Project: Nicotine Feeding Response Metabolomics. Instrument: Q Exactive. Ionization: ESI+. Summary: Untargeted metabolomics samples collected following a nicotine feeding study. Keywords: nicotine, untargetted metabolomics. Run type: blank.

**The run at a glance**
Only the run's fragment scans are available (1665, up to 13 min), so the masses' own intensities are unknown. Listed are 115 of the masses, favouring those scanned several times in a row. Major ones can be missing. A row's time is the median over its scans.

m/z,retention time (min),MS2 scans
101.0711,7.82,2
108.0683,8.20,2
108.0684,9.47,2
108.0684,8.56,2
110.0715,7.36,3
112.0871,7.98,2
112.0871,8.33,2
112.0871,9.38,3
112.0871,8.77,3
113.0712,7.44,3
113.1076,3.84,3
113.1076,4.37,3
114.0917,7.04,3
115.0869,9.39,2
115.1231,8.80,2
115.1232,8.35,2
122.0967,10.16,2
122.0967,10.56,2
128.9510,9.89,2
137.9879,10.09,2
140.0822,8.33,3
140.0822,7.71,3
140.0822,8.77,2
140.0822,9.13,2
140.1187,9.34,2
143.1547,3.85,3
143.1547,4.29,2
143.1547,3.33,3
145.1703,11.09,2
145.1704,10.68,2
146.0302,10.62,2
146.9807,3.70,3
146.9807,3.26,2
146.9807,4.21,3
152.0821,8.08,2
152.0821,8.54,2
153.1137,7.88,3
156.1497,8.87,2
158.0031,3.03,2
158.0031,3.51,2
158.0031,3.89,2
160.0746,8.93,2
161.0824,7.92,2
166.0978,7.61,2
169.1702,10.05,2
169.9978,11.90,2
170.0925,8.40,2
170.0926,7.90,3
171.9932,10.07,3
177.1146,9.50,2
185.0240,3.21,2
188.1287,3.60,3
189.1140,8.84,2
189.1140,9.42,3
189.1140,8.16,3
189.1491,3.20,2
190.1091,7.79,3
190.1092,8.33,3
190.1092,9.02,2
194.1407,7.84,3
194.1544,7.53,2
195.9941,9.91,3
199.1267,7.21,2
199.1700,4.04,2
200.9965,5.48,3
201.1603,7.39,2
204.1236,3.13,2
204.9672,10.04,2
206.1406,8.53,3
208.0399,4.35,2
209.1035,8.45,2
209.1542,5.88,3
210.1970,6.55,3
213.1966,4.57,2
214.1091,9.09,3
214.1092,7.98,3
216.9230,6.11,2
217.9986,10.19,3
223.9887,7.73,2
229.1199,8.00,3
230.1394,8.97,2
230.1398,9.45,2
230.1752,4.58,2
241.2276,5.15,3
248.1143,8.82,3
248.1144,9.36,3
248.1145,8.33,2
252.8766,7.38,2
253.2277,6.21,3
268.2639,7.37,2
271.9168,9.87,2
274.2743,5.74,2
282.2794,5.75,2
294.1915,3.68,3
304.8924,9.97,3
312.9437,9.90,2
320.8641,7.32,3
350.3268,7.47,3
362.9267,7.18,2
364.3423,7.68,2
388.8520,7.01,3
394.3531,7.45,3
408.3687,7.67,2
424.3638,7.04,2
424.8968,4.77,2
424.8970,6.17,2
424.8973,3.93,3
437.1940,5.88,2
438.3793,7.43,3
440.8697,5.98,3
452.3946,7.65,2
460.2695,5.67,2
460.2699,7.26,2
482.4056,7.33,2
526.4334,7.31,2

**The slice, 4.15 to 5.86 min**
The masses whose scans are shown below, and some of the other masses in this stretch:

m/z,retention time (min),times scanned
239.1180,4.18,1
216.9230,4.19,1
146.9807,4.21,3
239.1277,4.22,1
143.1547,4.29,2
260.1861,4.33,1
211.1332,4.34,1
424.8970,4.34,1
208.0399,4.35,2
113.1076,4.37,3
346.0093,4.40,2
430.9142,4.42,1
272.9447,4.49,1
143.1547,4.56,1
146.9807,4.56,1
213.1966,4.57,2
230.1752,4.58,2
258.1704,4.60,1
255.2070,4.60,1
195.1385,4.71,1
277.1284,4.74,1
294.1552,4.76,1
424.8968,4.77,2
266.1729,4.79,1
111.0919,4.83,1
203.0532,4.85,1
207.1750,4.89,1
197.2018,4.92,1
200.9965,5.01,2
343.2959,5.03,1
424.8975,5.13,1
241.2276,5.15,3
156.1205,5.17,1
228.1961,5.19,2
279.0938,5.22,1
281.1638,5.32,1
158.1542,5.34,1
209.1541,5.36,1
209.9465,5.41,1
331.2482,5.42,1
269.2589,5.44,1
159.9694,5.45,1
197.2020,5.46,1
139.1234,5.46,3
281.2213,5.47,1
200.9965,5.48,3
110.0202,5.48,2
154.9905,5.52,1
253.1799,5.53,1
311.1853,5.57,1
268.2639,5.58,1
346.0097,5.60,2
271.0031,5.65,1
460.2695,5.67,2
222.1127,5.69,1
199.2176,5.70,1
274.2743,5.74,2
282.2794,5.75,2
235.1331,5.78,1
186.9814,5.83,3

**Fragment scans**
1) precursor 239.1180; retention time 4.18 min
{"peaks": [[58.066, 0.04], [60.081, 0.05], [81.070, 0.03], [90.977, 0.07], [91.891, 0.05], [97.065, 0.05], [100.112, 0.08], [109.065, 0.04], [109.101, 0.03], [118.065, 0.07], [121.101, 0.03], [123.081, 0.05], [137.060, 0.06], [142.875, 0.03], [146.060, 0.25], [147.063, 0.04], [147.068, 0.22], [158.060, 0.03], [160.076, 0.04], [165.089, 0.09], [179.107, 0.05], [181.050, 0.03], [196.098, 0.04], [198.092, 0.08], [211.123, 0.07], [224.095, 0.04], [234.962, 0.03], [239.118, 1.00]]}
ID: Ion formula probably C15H15N2O+. A better scan would help confirm this.
Annotated peaks:
- 58.066 C3H8N+
- 81.070 C6H9+
- 97.065 C6H9O+
- 109.065 C7H9O+
- 118.065 C8H8N+
- 123.081 C8H11O+
- 146.060 C9H8NO+ (C6H7N lost)
- 147.068 C9H9NO+•
- 158.060 C10H8NO+ (C5H7N lost)
- 160.076 C10H10NO+ (C5H5N lost)
- 198.092 C13H12NO+ (C2H3N lost)
- 211.123 C14H15N2+ (CO lost)
- 224.095 C14H12N2O+•
- 239.118 C15H15N2O+ (precursor)

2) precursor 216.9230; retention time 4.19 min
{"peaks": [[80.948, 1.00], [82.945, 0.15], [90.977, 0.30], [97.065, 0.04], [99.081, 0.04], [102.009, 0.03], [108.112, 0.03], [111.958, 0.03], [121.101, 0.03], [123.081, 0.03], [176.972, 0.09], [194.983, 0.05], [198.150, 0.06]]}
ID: Reads as salt cluster ion (C2O2ClF3Na3+).

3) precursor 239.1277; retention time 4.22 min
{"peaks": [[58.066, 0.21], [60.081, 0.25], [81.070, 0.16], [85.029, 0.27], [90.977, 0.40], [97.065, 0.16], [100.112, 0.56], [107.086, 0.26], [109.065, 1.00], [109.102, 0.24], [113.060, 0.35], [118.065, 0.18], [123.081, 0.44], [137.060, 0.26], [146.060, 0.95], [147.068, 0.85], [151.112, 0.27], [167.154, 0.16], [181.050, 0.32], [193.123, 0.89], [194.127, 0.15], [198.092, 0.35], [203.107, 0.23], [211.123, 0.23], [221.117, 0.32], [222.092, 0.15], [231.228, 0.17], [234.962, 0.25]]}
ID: Precursor loses H2O to 221.117, 2 H2O to 203.107, CH2O2 to 193.123, C5H8O4 to 107.086. By mass alone: 151.112 C10H15O+, 137.060 C8H9O2+, 123.081 C8H11O+, 118.065 C8H8N+, 113.060 C6H9O2+, 109.102 C8H13+, 109.065 C7H9O+, 107.086 C8H11+, 100.112 C6H14N+, 97.065 C6H9O+, 85.029 C4H5O2+, 81.070 C6H9+, 60.081 C3H10N+, 58.066 C3H8N+. Possible markers: 85.029 (the acylcarnitine marker). No confident formula. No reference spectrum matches.

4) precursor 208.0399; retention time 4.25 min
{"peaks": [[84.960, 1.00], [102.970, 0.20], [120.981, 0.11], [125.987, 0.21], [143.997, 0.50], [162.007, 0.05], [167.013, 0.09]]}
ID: Reads as calcium adduct ion (CaC7H10N3O2+).

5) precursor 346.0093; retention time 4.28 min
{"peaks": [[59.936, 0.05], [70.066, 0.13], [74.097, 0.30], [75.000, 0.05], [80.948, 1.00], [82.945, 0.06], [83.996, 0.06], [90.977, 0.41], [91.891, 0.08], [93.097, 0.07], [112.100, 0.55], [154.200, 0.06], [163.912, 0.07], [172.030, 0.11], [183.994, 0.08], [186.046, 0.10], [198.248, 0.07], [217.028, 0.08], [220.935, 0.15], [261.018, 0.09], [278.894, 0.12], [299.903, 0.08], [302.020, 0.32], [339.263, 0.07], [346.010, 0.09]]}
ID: Precursor loses CO2 to 302.020. By mass alone: 74.097 C4H12N+, 70.066 C4H8N+. No confident formula. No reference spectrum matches.

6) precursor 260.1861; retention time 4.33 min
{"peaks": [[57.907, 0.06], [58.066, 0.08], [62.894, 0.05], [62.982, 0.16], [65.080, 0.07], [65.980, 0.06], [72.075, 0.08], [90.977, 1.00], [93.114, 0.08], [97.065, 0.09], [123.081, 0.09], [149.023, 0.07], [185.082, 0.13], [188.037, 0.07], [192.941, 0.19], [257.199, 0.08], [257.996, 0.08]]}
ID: Ion formula probably C13H26NO4+. A better scan would help confirm this. Much of the strong signal is not assigned to this ion.

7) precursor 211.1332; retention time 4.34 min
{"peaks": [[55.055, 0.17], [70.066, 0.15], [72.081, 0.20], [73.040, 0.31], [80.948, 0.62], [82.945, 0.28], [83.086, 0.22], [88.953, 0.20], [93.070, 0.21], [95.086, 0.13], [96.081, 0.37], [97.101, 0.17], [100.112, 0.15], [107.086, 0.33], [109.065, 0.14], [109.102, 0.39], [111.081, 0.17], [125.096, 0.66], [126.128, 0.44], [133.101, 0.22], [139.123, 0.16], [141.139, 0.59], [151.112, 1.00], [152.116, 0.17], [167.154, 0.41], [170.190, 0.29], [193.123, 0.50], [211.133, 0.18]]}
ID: Precursor loses H2O to 193.123, C2H4O2 to 151.112. By mass alone: 151.112 C10H15O+, 141.139 C8H17N2+, 139.123 C8H15N2+, 133.101 C10H13+, 125.096 C8H13O+, 111.081 C7H11O+, 109.102 C8H13+, 109.065 C7H9O+, 107.086 C8H11+, 100.112 C6H14N+, 97.101 C7H13+, 95.086 C7H11+, 93.070 C7H9+, 83.086 C6H11+, 72.081 C4H10N+, 55.055 C4H7+. No confident formula. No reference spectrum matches.

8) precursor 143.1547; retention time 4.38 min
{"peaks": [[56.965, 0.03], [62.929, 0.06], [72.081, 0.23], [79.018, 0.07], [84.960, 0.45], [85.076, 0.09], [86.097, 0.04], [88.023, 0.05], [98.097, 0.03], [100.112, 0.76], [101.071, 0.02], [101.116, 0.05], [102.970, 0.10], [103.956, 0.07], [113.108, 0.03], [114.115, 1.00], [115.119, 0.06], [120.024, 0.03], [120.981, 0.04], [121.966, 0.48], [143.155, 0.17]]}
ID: Ion C8H19N2+, likely [M+H]+ of C8H18N2; structure open.
Annotated peaks:
- 72.081 C4H10N+ (C4H9N lost)
- 85.076 C4H9N2+ (C4H10 lost)
- 100.112 C6H14N+ (C2H5N lost)
- 143.155 C8H19N2+ (precursor)

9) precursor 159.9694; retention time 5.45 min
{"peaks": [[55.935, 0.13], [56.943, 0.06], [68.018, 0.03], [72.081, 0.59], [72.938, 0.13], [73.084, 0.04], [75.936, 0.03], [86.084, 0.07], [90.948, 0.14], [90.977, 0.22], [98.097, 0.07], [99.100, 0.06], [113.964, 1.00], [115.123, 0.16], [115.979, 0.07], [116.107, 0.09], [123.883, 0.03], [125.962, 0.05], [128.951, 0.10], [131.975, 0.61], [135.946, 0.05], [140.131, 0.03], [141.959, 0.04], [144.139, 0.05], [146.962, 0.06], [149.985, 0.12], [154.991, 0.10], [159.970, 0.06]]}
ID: Reads as inorganic or metal-containing ion.

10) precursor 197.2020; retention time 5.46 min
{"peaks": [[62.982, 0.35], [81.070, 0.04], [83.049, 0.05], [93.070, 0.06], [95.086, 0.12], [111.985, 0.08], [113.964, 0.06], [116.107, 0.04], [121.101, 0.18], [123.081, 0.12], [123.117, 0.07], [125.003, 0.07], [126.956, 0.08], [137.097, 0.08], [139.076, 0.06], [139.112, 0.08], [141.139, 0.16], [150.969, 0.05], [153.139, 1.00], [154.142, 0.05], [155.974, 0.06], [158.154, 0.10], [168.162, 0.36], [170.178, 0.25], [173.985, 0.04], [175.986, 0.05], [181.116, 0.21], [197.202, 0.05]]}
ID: Precursor loses C4H8 to 141.139. By mass alone: 153.139 C9H17N2+, 141.139 C8H17N2+, 123.117 C9H15+, 95.086 C7H11+. No confident formula. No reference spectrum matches.

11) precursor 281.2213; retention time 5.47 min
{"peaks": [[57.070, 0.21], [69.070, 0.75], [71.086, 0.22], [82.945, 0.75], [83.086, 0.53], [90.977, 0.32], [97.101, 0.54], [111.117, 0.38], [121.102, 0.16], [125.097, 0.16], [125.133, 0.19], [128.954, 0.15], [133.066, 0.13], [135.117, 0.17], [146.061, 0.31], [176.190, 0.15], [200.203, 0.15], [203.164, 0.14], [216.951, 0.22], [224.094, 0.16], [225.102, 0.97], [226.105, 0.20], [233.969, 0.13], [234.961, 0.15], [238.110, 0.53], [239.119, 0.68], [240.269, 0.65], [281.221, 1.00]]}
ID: By mass alone: 135.117 C10H15+, 125.133 C9H17+, 121.102 C9H13+, 111.117 C8H15+, 97.101 C7H13+, 83.086 C6H11+, 71.086 C5H11+, 69.070 C5H9+, 57.070 C4H9+. No confident formula. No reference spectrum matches.

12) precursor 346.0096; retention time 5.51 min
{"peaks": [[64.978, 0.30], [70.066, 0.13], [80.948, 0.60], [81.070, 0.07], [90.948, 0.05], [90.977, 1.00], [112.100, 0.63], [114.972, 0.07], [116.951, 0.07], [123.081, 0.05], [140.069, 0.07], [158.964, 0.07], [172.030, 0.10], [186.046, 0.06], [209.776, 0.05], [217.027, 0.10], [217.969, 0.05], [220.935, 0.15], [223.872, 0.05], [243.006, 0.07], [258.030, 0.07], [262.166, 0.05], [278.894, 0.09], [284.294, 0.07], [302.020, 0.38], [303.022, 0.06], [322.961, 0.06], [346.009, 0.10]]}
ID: Precursor loses CO2 to 302.020. By mass alone: 81.070 C6H9+, 70.066 C4H8N+. No confident formula. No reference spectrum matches.

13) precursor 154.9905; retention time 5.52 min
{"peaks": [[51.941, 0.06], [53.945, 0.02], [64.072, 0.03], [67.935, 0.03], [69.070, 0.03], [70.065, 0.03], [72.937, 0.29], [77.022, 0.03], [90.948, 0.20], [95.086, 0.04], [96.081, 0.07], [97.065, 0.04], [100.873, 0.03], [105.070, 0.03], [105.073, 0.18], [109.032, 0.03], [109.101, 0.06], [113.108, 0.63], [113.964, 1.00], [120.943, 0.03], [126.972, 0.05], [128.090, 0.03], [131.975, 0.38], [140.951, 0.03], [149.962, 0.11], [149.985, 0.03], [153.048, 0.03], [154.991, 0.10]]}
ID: Reads as inorganic or metal-containing ion.

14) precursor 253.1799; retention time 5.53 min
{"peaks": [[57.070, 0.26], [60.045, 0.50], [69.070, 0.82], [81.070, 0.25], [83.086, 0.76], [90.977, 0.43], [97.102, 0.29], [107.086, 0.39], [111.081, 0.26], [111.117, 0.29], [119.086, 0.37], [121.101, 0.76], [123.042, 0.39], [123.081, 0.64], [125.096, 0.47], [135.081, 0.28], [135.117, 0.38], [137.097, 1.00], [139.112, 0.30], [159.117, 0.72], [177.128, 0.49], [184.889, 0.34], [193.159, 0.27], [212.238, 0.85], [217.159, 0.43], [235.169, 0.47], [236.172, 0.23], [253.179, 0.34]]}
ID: Ion C15H25O3+, likely [M+H]+ of C15H24O3; structure open.
Annotated peaks:
- 57.070 C4H9+
- 69.070 C5H9+
- 81.070 C6H9+
- 83.086 C6H11+
- 97.102 C7H13+
- 107.086 C8H11+
- 111.081 C7H11O+
- 111.117 C8H15+
- 119.086 C9H11+
- 121.101 C9H13+
- 123.081 C8H11O+
- 125.096 C8H13O+
- 135.081 C9H11O+
- 135.117 C10H15+
- 137.097 C9H13O+
- 139.112 C9H15O+
- 159.117 C12H15+
- 177.128 C12H17O+ (C3H8O2 lost)
- 193.159 C13H21O+ (C2H4O2 lost)
- 217.159 C15H21O+ (2 H2O lost)
- 235.169 C15H23O2+ (H2O lost)
- 253.179 C15H25O3+ (precursor)

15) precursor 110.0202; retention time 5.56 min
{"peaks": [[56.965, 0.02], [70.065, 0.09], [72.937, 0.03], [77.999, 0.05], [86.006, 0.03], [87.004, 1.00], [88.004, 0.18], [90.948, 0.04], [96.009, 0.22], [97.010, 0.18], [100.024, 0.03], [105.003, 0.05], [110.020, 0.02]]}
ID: Reads as inorganic or metal-containing ion. A better scan would help confirm this.

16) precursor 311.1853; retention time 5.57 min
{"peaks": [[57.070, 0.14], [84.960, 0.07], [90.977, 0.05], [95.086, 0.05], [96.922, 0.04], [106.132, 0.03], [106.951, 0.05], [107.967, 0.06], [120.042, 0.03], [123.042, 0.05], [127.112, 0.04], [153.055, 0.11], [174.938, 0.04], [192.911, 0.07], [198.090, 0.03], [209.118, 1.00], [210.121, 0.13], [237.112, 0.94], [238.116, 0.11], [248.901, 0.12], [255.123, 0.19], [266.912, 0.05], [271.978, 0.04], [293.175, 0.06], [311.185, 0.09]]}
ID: Ion C17H27O5+, likely [M+H]+ of C17H26O5; structure open.
Annotated peaks:
- 57.070 C4H9+
- 95.086 C7H11+
- 153.055 C8H9O3+
- 209.118 C12H17O3+
- 237.112 C13H17O4+ (C4H10O lost)
- 255.123 C13H19O5+ (C4H8 lost)
- 293.175 C17H25O4+ (H2O lost)
- 311.185 C17H27O5+ (precursor)

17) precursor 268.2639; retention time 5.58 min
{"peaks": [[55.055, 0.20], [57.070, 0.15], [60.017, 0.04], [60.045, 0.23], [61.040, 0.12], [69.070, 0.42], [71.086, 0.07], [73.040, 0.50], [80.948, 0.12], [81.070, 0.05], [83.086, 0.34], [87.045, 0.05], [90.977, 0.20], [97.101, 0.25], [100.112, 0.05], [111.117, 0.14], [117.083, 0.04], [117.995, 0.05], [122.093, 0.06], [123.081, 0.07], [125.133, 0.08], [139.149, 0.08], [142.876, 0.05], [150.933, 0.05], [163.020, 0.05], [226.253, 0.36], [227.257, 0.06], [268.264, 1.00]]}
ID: Ion formula probably C17H34NO+. The call may need more than this one scan.
Annotated peaks:
- 55.055 C4H7+
- 57.070 C4H9+
- 60.045 C2H6NO+
- 69.070 C5H9+
- 71.086 C5H11+
- 81.070 C6H9+
- 83.086 C6H11+
- 97.101 C7H13+
- 100.112 C6H14N+
- 111.117 C8H15+
- 123.081 C8H11O+
- 125.133 C9H17+
- 139.149 C10H19+
- 226.253 C15H32N+ (C2H2O lost)
- 268.264 C17H34NO+ (precursor)

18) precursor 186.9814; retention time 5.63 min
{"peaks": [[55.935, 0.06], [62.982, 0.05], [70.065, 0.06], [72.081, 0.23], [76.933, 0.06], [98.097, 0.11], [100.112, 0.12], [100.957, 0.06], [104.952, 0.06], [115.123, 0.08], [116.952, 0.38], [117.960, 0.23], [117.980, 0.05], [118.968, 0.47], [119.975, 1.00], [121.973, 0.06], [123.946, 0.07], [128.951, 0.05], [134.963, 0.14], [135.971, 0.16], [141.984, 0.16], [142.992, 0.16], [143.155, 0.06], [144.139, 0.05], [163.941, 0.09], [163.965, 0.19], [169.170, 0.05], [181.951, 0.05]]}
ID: Precursor loses CO2 to 142.992. No confident formula. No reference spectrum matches.

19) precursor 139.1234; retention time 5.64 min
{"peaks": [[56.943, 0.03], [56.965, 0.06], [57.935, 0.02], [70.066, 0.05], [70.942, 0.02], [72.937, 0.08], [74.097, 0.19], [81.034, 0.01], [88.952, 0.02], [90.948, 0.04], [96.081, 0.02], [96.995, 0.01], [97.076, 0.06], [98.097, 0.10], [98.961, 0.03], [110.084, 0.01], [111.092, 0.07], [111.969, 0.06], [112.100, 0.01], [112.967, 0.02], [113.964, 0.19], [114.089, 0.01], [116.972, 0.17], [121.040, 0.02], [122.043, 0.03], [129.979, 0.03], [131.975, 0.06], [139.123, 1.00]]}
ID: Ion formula probably C8H15N2+. The call may need more than this one scan.

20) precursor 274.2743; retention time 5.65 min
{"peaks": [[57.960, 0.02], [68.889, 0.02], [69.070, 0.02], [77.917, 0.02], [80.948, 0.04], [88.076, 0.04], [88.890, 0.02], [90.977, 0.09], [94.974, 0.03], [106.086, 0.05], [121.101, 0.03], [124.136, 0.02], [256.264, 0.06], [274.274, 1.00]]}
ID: Ion formula C16H36NO2+; adduct and structure open.

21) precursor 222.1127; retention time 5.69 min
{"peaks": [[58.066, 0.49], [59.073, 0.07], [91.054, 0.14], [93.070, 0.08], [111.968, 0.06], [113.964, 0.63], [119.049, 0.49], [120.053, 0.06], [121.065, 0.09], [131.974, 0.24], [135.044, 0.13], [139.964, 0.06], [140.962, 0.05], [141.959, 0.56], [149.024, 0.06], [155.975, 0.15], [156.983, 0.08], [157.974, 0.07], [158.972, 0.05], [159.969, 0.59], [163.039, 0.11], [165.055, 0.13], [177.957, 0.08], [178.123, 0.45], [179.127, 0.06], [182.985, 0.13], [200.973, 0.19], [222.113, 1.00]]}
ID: Ion formula probably C12H16NO3+.

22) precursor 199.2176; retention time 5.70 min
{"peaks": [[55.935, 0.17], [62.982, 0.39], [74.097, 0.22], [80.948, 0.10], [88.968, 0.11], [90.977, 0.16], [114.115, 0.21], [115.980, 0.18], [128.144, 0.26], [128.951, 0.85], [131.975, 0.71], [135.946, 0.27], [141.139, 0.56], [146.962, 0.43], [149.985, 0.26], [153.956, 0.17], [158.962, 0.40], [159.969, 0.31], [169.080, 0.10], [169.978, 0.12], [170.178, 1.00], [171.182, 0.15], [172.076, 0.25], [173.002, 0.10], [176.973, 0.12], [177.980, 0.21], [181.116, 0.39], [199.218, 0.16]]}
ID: By mass alone: 141.139 C8H17N2+, 128.144 C8H18N+, 74.097 C4H12N+. No confident formula. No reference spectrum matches.

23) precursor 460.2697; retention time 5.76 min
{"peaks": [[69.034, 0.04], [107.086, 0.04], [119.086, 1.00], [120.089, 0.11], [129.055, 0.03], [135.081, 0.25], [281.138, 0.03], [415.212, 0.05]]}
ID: Candidate ion formulas, none certain: C26H38NO6+, score 0.85. If C26H38NO6+: assigned product ions: 415.212 C24H31O6+, 135.081 C9H11O+, 119.086 C9H11+, 69.034 C4H5O+. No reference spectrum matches.

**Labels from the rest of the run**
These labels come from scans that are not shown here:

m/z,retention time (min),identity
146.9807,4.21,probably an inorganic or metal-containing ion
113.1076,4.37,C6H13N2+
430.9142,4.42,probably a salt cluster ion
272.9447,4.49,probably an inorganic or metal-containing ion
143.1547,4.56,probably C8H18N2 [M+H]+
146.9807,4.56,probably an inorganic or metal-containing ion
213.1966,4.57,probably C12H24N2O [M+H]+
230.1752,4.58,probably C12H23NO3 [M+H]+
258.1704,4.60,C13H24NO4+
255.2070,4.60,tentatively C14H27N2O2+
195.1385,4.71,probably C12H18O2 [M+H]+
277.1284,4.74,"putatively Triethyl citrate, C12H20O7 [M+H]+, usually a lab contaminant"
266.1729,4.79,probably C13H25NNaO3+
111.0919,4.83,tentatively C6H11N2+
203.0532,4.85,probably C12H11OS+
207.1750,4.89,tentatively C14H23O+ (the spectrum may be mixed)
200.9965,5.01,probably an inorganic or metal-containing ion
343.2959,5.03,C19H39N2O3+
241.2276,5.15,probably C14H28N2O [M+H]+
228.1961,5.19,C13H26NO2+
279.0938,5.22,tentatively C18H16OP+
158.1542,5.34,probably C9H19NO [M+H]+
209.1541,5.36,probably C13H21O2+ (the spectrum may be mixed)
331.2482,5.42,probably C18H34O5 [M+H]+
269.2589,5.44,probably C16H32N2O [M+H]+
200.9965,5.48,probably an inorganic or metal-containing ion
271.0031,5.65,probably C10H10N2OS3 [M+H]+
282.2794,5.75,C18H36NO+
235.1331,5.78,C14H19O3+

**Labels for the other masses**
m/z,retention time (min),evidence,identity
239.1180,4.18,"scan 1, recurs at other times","tentatively C15H15N2O+ (perhaps background, or a peak's tail)"
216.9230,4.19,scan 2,probably a salt cluster ion
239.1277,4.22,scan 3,unlabelled
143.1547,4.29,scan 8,probably C8H18N2 [M+H]+
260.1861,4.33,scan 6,tentatively C13H26NO4+ (the spectrum may be mixed)
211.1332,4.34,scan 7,unlabelled
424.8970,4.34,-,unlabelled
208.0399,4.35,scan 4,probably a calcium adduct ion
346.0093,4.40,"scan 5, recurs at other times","unlabelled (perhaps background, or a peak's tail)"
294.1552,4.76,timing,"probably [M+NH4]+ of the molecule that gives 277.1284 (putatively Triethyl citrate), usually a lab contaminant"
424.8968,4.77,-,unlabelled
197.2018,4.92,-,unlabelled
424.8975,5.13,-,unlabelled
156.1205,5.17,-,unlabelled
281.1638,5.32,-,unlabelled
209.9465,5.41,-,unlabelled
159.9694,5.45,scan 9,probably an inorganic or metal-containing ion
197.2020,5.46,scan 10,unlabelled
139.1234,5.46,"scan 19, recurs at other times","tentatively C8H15N2+ (perhaps background, or a peak's tail)"
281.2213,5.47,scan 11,unlabelled
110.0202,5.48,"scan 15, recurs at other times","probably an inorganic or metal-containing ion (perhaps background, or a peak's tail)"
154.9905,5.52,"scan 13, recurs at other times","probably an inorganic or metal-containing ion (perhaps background, or a peak's tail)"
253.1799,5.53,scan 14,probably C15H24O3 [M+H]+
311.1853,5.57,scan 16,probably C17H26O5 [M+H]+
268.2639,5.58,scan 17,tentatively C17H34NO+
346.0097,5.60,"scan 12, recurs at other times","unlabelled (perhaps background, or a peak's tail)"
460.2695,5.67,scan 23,unlabelled
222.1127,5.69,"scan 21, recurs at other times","tentatively C12H16NO3+ (perhaps background, or a peak's tail)"
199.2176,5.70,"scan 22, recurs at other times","unlabelled (perhaps background, or a peak's tail)"
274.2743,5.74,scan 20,probably C16H36NO2+
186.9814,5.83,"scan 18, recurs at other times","unlabelled (perhaps background, or a peak's tail)"

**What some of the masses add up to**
- At 4.74 min, 2 masses probably come from one molecule, putatively Triethyl citrate (C12H20O7), usually a lab contaminant: 277.1284 [M+H]+ and 294.1552 [M+NH4]+.